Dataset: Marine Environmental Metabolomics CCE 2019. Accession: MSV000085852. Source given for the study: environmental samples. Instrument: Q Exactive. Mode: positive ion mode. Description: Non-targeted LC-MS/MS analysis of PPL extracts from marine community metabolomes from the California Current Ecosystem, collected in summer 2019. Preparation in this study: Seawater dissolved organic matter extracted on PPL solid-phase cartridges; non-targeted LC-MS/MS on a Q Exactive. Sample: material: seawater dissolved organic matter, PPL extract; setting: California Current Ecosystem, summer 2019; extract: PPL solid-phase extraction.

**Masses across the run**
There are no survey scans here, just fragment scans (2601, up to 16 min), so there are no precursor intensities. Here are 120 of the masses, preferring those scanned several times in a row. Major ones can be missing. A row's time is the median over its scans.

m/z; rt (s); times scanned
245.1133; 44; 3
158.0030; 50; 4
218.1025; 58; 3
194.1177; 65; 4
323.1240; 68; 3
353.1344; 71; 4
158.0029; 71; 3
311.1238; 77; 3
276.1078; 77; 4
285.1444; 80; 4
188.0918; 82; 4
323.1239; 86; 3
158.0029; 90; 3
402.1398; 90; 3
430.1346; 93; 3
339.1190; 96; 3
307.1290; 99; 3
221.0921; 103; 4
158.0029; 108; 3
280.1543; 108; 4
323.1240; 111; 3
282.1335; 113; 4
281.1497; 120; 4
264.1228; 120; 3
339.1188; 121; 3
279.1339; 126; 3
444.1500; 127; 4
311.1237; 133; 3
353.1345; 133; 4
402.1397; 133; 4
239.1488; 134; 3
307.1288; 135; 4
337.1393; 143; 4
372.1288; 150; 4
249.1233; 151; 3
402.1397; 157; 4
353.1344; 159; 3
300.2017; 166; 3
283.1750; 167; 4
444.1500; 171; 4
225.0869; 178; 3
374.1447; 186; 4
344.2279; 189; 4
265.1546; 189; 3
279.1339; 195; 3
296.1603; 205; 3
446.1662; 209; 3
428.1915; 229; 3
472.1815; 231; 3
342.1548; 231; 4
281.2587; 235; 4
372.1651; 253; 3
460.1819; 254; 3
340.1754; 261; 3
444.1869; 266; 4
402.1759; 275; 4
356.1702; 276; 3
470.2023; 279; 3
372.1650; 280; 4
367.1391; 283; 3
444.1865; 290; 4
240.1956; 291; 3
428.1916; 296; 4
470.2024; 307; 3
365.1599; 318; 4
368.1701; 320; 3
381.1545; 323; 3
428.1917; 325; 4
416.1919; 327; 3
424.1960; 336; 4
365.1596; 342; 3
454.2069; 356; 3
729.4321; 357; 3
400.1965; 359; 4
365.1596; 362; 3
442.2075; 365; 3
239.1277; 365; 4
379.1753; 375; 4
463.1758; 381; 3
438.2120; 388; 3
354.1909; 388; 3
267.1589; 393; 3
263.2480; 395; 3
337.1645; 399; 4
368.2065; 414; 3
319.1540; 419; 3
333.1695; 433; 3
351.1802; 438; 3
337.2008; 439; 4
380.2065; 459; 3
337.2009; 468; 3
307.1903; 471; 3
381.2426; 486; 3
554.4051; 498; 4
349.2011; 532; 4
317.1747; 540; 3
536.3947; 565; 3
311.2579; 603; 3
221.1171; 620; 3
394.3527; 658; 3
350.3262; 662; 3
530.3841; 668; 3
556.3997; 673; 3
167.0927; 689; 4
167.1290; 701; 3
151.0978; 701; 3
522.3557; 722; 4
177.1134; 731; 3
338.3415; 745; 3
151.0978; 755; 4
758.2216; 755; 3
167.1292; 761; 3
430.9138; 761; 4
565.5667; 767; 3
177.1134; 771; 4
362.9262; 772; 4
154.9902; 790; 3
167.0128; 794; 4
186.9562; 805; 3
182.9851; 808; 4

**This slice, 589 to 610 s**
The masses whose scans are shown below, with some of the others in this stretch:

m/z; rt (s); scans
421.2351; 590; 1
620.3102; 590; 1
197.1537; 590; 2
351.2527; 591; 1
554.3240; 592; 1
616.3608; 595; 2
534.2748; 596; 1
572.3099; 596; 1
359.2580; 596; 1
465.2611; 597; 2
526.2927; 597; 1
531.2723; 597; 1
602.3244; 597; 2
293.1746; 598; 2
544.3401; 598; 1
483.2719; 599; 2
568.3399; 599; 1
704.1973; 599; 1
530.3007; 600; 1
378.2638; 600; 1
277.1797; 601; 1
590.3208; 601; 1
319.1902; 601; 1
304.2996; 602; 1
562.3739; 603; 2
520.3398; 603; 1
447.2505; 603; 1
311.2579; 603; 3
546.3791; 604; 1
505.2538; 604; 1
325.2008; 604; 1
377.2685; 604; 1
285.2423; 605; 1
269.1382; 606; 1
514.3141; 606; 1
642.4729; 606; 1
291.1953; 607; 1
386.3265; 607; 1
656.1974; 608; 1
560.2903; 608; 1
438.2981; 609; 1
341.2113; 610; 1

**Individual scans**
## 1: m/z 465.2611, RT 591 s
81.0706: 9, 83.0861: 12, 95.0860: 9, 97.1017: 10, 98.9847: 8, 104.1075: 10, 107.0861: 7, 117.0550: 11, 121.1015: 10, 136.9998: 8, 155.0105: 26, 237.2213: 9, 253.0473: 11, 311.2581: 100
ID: Tentative composition C22H42O8P+. Estimated probability 0.81.
Annotated peaks: 81.0706: C6H9+; 83.0861: C6H11+; 95.0860: C7H11+; 97.1017: C7H13+; 98.9847: H4O4P+; 107.0861: C8H11+; 117.0550: C5H9O3+; 136.9998: C3H6O4P+; 155.0105: C3H8O5P+; 237.2213: C16H29O+; 253.0473: C8H14O7P+; 311.2581: C19H35O3+

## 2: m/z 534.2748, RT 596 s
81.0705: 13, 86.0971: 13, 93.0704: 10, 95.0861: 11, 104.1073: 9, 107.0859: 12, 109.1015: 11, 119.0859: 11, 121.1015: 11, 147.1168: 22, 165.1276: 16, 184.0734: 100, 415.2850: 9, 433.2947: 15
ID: Fragments with one fitting formula: 165.1276 C11H17O+, 147.1168 C11H15+, 119.0859 C9H11+, 109.1015 C8H13+, 107.0859 C8H11+, 104.1073 C5H14NO+, 95.0861 C7H11+, 93.0704 C7H9+, 86.0971 C5H12N+, 81.0705 C6H9+. No confident formula. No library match.

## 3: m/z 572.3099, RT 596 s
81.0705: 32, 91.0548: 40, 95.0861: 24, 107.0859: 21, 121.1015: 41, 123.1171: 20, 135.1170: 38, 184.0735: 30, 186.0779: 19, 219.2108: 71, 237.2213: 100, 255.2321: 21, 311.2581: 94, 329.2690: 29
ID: Probably SQMG 16:1, C25H46O11S, as [M+NH4]+. Estimated probability 0.76.
Annotated peaks: 81.0705: C6H9+; 91.0548: C7H7+; 95.0861: C7H11+; 107.0859: C8H11+; 123.1171: C9H15+; 135.1170: C10H15+; 219.2108: C16H27+; 237.2213: C16H29O+; 255.2321: C16H31O2+; 311.2581: C19H35O3+; 329.2690: C19H37O4+

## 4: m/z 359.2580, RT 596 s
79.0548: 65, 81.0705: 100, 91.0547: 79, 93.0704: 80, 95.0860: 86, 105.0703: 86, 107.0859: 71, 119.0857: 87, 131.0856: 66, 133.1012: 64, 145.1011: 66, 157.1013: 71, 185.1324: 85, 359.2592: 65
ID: The ion is C23H35O3+. Estimated probability 1.00.
Annotated peaks: 79.0548: C6H7+; 81.0705: C6H9+; 91.0547: C7H7+; 93.0704: C7H9+; 95.0860: C7H11+; 105.0703: C8H9+; 107.0859: C8H11+; 119.0857: C9H11+; 131.0856: C10H11+; 157.1013: C12H13+; 185.1324: C14H17+; 359.2592: C23H35O3+ precursor

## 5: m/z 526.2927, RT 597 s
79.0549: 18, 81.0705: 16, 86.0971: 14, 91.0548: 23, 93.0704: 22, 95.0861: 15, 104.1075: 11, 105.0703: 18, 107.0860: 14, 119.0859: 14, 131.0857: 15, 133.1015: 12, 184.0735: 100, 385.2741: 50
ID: The ion is C27H45NO7P+. Estimated probability 0.99. Likely class: Glycerophospholipids.
Annotated peaks: 79.0549: C6H7+; 81.0705: C6H9+; 86.0971: C5H12N+; 91.0548: C7H7+; 93.0704: C7H9+; 95.0861: C7H11+; 104.1075: C5H14NO+; 105.0703: C8H9+; 107.0860: C8H11+; 119.0859: C9H11+; 131.0857: C10H11+; 184.0735: C5H15NO4P+; 385.2741: C25H37O3+

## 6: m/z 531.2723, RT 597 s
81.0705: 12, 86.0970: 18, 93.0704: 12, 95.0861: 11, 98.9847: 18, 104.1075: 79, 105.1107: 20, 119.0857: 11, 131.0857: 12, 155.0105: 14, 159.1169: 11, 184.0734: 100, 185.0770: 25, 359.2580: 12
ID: Fragments with one fitting formula: 159.1169 C12H15+, 131.0857 C10H11+, 119.0857 C9H11+, 104.1075 C5H14NO+, 95.0861 C7H11+, 93.0704 C7H9+, 86.0970 C5H12N+, 81.0705 C6H9+. Possible markers: 104.1075 (choline). No confident formula. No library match.

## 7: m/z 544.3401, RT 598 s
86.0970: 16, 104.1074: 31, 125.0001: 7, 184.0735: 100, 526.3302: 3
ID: Fragments are those of a lysophosphatidylcholine. Mass fits LPC 20:4, C28H50NO7P, as [M+H]+.
Annotated peaks: 86.0970: C5H12N+; 104.1074: C5H14NO+; 125.0001: C2H6O4P+; 184.0735: C5H15NO4P+

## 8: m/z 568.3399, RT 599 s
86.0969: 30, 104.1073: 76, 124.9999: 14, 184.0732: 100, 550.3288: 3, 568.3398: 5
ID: Fragments are those of a lysophosphatidylcholine. Mass fits LPC 22:6, C30H50NO7P, as [M+H]+.
Annotated peaks: 86.0969: C5H12N+; 104.1073: C5H14NO+; 124.9999: C2H6O4P+; 184.0732: C5H15NO4P+; 568.3398: C30H51NO7P+ precursor

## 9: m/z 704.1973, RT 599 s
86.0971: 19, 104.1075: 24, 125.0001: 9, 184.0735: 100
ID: Formula only (level 4): C26H31F2N7O14, [M+H]+.
Annotated peaks: 86.0971: C5H12N+; 104.1075: C5H14NO+

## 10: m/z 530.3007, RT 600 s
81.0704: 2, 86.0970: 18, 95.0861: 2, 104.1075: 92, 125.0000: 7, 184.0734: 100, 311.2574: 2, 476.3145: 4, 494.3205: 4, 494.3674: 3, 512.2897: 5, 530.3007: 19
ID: Fragments with one fitting formula: 104.1075 C5H14NO+, 86.0970 C5H12N+. Possible markers: 104.1075 (choline). No confident formula. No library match.

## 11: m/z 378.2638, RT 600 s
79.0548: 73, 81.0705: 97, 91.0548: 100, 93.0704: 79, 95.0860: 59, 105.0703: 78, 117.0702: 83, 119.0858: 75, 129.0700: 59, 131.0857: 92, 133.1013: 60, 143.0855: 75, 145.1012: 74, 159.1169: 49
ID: The ion is C22H36NO4+. Estimated probability 1.00.
Annotated peaks: 79.0548: C6H7+; 81.0705: C6H9+; 91.0548: C7H7+; 93.0704: C7H9+; 95.0860: C7H11+; 105.0703: C8H9+; 117.0702: C9H9+; 119.0858: C9H11+; 129.0700: C10H9+; 131.0857: C10H11+; 143.0855: C11H11+; 159.1169: C12H15+

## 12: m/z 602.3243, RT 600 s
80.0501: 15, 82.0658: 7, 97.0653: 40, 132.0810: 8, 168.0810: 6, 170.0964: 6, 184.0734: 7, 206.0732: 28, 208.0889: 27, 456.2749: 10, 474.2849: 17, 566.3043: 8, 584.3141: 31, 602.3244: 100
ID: Losses from the precursor: 2 H2O to 566.3043. Fragments with one fitting formula: 132.0810 C9H10N+, 97.0653 C6H9O+, 82.0658 C5H8N+, 80.0501 C5H6N+. No confident formula. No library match.

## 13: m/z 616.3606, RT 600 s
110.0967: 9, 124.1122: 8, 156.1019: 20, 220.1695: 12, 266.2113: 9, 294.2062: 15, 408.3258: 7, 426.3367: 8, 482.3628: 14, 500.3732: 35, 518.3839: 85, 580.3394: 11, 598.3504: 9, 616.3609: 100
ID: Fragments with one fitting formula: 156.1019 C8H14NO2+, 124.1122 C8H14N+, 110.0967 C7H12N+. No confident formula. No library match.

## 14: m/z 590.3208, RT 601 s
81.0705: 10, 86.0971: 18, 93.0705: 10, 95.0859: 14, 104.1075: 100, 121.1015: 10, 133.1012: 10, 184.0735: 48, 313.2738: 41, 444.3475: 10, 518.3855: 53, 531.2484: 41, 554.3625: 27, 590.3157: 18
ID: Comes out with scan 8, and the two masses fit one molecule, C30H50NO7P, as [M+H]+ there and [M+Na]+ here. Tentatively the lipid LPC 22:6 (C30H50NO7P, [M+Na]+). This ion alone may not settle the call. Estimated probability 0.65.
Annotated peaks: 81.0705: C6H9+; 86.0971: C5H12N+; 93.0705: C7H9+; 95.0859: C7H11+; 104.1075: C5H14NO+; 313.2738: C19H37O3+; 444.3475: C28H46NO3+; 531.2484: C27H41NaO7P+ (C3H9N lost)

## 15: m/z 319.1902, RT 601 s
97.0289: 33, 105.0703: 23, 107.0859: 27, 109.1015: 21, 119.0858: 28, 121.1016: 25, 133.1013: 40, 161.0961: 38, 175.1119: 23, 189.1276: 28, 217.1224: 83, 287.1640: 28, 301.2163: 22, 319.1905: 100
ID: The ion is C19H27O4+. May be an in-source fragment. Estimated probability 1.00.
Annotated peaks: 97.0289: C5H5O2+; 105.0703: C8H9+; 107.0859: C8H11+; 109.1015: C8H13+; 119.0858: C9H11+; 161.0961: C11H13O+; 175.1119: C12H15O+; 189.1276: C13H17O+; 217.1224: C14H17O2+; 319.1905: C19H27O4+ precursor

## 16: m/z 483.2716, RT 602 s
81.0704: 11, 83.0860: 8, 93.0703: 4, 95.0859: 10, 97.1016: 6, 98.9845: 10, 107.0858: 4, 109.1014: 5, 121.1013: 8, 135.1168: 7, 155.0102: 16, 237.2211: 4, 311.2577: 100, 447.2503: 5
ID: The ion is C22H44O9P+.

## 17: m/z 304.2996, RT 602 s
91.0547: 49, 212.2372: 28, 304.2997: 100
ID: Benzododecinium, CCCCCCCCCCCC[N+](C)(C)Cc1ccccc1 or a close isomer (C21H38N, [M]+). Estimated probability 0.97. Likely class: Benzene and substituted derivatives.
Annotated peaks: 91.0547: C7H7+; 212.2372: C14H30N+ (C7H8 lost); 304.2997: C21H38N+ precursor

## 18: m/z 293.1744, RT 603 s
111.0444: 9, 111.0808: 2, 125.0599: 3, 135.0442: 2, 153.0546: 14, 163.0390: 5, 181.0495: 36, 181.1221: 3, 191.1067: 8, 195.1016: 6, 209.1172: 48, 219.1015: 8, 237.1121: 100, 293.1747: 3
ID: C17H25O4+; most likely C17H24O4 as [M+H]+. No structure assigned. Estimated probability 0.84.
Annotated peaks: 111.0444: C6H7O2+; 153.0546: C8H9O3+; 163.0390: C9H7O3+; 181.0495: C9H9O4+; 191.1067: C12H15O2+; 195.1016: C11H15O3+ (C6H10O lost); 209.1172: C12H17O3+ (C5H8O lost); 219.1015: C13H15O3+ (C4H10O lost); 237.1121: C13H17O4+ (C4H8 lost); 293.1747: C17H25O4+ precursor

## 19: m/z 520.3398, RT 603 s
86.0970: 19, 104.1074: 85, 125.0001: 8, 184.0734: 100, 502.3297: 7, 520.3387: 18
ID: Fragments are those of a lysophosphatidylcholine. Mass fits LPC 18:2, C26H50NO7P, as [M+H]+.
Annotated peaks: 86.0970: C5H12N+; 104.1074: C5H14NO+; 125.0001: C2H6O4P+; 184.0734: C5H15NO4P+; 502.3297: C26H49NO6P+ (H2O lost); 520.3387: C26H51NO7P+ precursor

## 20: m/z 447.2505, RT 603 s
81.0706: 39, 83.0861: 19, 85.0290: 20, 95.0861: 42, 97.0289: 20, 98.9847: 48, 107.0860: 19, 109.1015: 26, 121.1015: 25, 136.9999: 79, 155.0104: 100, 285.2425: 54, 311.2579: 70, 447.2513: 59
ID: Tentative composition C22H40O7P+. Estimated probability 0.51.
Annotated peaks: 81.0706: C6H9+; 83.0861: C6H11+; 85.0290: C4H5O2+; 95.0861: C7H11+; 97.0289: C5H5O2+; 98.9847: H4O4P+; 107.0860: C8H11+; 109.1015: C8H13+; 136.9999: C3H6O4P+; 155.0104: C3H8O5P+; 285.2425: C17H33O3+; 447.2513: C22H40O7P+ precursor

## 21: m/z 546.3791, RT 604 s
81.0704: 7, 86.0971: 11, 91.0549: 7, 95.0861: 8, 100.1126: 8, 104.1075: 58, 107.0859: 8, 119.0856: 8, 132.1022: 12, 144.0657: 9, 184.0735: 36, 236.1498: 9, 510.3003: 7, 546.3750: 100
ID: lyso-DGTS or lyso-DGTA betaine lipid; LDGTS 22:6; C32H51NO6; [M+H]+.
Annotated peaks: 81.0704: C6H9+; 91.0549: C7H7+; 95.0861: C7H11+; 100.1126: C6H14N+; 107.0859: C8H11+; 119.0856: C9H11+; 132.1022: C6H14NO2+; 144.0657: C6H10NO3+; 236.1498: C10H22NO5+; 546.3750: C32H52NO6+ precursor

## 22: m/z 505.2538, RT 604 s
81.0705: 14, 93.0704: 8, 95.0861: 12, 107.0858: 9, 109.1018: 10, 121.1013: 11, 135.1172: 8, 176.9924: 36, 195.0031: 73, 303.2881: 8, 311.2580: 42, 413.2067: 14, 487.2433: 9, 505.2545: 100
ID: C22H43NaO9P+; most likely C22H43O9P as [M+Na]+. No structure assigned. Estimated probability 0.98.
Annotated peaks: 81.0705: C6H9+; 93.0704: C7H9+; 95.0861: C7H11+; 107.0858: C8H11+; 109.1018: C8H13+; 135.1172: C10H15+; 176.9924: C3H7NaO5P+; 195.0031: C3H9NaO6P+; 311.2580: C19H35O3+; 413.2067: C19H35NaO6P+ (C3H8O3 lost); 487.2433: C22H41NaO8P+ (H2O lost); 505.2545: C22H43NaO9P+ precursor

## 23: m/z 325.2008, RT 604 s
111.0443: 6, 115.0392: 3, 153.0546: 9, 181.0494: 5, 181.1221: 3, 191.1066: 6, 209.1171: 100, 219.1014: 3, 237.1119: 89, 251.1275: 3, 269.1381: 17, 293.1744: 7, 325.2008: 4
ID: C18H29O5+; most likely C18H28O5 as [M+H]+. No structure assigned. Estimated probability 0.84.
Annotated peaks: 111.0443: C6H7O2+; 153.0546: C8H9O3+; 181.0494: C9H9O4+; 191.1066: C12H15O2+; 209.1171: C12H17O3+; 237.1119: C13H17O4+ (C5H12O lost); 325.2008: C18H29O5+ precursor

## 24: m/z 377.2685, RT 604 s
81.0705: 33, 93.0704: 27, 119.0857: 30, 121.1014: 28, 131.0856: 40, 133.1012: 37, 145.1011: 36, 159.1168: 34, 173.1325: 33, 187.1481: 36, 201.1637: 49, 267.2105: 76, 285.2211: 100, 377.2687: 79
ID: The ion is C23H37O4+. Estimated probability 1.00.
Annotated peaks: 81.0705: C6H9+; 93.0704: C7H9+; 119.0857: C9H11+; 131.0856: C10H11+; 159.1168: C12H15+; 173.1325: C13H17+; 187.1481: C14H19+; 201.1637: C15H21+; 267.2105: C20H27+; 377.2687: C23H37O4+ precursor

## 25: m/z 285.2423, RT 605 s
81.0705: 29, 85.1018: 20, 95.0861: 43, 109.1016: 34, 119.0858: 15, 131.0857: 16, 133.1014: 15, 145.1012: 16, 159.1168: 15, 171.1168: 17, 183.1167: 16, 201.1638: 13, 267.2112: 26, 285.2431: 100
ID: The ion is C17H33O3+. This scan alone may not settle the call. Estimated probability 0.98.
Annotated peaks: 81.0705: C6H9+; 85.1018: C6H13+; 95.0861: C7H11+; 109.1016: C8H13+; 119.0858: C9H11+; 131.0857: C10H11+; 201.1638: C15H21+; 285.2431: C17H33O3+ precursor

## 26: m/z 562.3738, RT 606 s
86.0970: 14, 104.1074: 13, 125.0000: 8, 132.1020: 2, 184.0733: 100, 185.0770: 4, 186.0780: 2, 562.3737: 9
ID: Fragments with one fitting formula: 104.1074 C5H14NO+, 86.0970 C5H12N+. No confident formula. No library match.

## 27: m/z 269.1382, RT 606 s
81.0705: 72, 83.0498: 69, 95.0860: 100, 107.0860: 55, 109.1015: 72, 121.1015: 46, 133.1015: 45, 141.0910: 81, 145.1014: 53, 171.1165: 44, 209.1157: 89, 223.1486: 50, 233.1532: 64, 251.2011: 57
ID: Tentative composition C14H21O5+. Estimated probability 0.72.
Annotated peaks: 81.0705: C6H9+; 83.0498: C5H7O+; 95.0860: C7H11+; 107.0860: C8H11+; 109.1015: C8H13+; 141.0910: C8H13O2+; 171.1165: C13H15+

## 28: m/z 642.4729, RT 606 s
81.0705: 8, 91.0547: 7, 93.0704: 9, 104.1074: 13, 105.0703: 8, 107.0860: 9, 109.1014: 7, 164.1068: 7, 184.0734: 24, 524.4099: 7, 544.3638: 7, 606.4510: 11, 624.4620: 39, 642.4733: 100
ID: Fragments with one fitting formula: 109.1014 C8H13+, 107.0860 C8H11+, 105.0703 C8H9+, 104.1074 C5H14NO+, 93.0704 C7H9+, 91.0547 C7H7+, 81.0705 C6H9+. Possible markers: 104.1074 (choline), 91.0547 (benzyl or tropylium). No confident formula. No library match.

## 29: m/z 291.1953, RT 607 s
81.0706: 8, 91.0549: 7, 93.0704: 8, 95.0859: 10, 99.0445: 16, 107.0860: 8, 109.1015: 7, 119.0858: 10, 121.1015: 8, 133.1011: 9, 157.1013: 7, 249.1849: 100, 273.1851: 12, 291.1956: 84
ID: The ion is C18H27O3+. Estimated probability 1.00.
Annotated peaks: 81.0706: C6H9+; 91.0549: C7H7+; 93.0704: C7H9+; 95.0859: C7H11+; 99.0445: C5H7O2+; 107.0860: C8H11+; 109.1015: C8H13+; 119.0858: C9H11+; 157.1013: C12H13+; 249.1849: C16H25O2+ (C2H2O lost); 273.1851: C18H25O2+ (H2O lost); 291.1956: C18H27O3+ precursor

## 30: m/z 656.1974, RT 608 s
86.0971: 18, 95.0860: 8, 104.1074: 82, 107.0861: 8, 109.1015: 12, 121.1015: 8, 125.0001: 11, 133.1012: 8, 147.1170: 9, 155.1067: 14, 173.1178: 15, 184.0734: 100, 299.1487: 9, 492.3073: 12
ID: Tentative formulas, best first: C32H34NO14+, score 0.64. If C32H34NO14+: assigned product ions: 173.1178 C9H17O3+, 155.1067 C9H15O2+, 147.1170 C11H15+, 109.1015 C8H13+, 107.0861 C8H11+, 104.1074 C5H14NO+, 95.0860 C7H11+, 86.0971 C5H12N+. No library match.

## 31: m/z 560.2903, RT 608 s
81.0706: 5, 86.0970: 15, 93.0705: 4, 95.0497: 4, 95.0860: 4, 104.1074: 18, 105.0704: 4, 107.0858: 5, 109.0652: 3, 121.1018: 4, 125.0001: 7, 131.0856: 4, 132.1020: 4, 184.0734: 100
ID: Fragments with one fitting formula: 107.0858 C8H11+, 104.1074 C5H14NO+, 86.0970 C5H12N+, 81.0706 C6H9+. Possible markers: 104.1074 (choline). No confident formula. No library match.

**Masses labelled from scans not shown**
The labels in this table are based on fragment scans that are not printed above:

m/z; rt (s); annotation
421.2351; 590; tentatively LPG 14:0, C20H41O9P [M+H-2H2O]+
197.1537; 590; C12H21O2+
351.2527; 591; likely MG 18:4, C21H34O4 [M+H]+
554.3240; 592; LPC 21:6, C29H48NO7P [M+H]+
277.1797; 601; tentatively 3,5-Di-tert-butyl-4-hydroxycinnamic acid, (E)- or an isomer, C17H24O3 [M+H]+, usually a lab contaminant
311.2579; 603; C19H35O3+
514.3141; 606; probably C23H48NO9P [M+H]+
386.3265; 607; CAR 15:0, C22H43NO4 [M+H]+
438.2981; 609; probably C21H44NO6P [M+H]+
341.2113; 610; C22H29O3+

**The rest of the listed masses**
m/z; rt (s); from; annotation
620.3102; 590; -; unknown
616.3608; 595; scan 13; unknown
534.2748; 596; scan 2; unknown
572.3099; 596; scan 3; likely SQMG 16:1, C25H46O11S [M+NH4]+
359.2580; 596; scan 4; C23H35O3+
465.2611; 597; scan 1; tentatively C22H42O8P+
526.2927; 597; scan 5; C27H45NO7P+
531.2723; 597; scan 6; unknown
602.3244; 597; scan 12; unknown
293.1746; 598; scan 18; probably C17H24O4 [M+H]+
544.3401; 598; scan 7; LPC 20:4, C28H50NO7P [M+H]+
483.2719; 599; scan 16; probably C22H44O9P+
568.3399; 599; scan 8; LPC 22:6, C30H50NO7P [M+H]+
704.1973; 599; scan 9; probably C26H31F2N7O14 [M+H]+
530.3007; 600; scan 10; unknown
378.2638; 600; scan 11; C22H36NO4+
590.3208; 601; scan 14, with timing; probably [M+Na]+ of the molecule that gives 568.3399 (LPC 22:6)
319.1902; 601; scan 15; C19H27O4+
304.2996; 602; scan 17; Benzododecinium or an isomer, C21H38N [M]+, usually a lab contaminant
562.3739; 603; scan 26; unknown
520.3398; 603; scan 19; LPC 18:2, C26H50NO7P [M+H]+
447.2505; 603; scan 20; tentatively C22H40O7P+
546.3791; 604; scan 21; LDGTS 22:6, C32H51NO6 [M+H]+
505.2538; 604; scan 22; probably C22H43O9P [M+Na]+
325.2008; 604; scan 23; probably C18H28O5 [M+H]+
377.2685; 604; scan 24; C23H37O4+
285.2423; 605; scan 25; probably C17H33O3+
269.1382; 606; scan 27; tentatively C14H21O5+
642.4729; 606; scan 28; unknown
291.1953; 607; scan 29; C18H27O3+
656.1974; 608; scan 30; unknown
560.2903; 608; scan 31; unknown

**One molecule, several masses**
- At 599 s, 2 masses probably come from one molecule, LPC 22:6 (C30H50NO7P): 568.3399 [M+H]+ and 590.3208 [M+Na]+.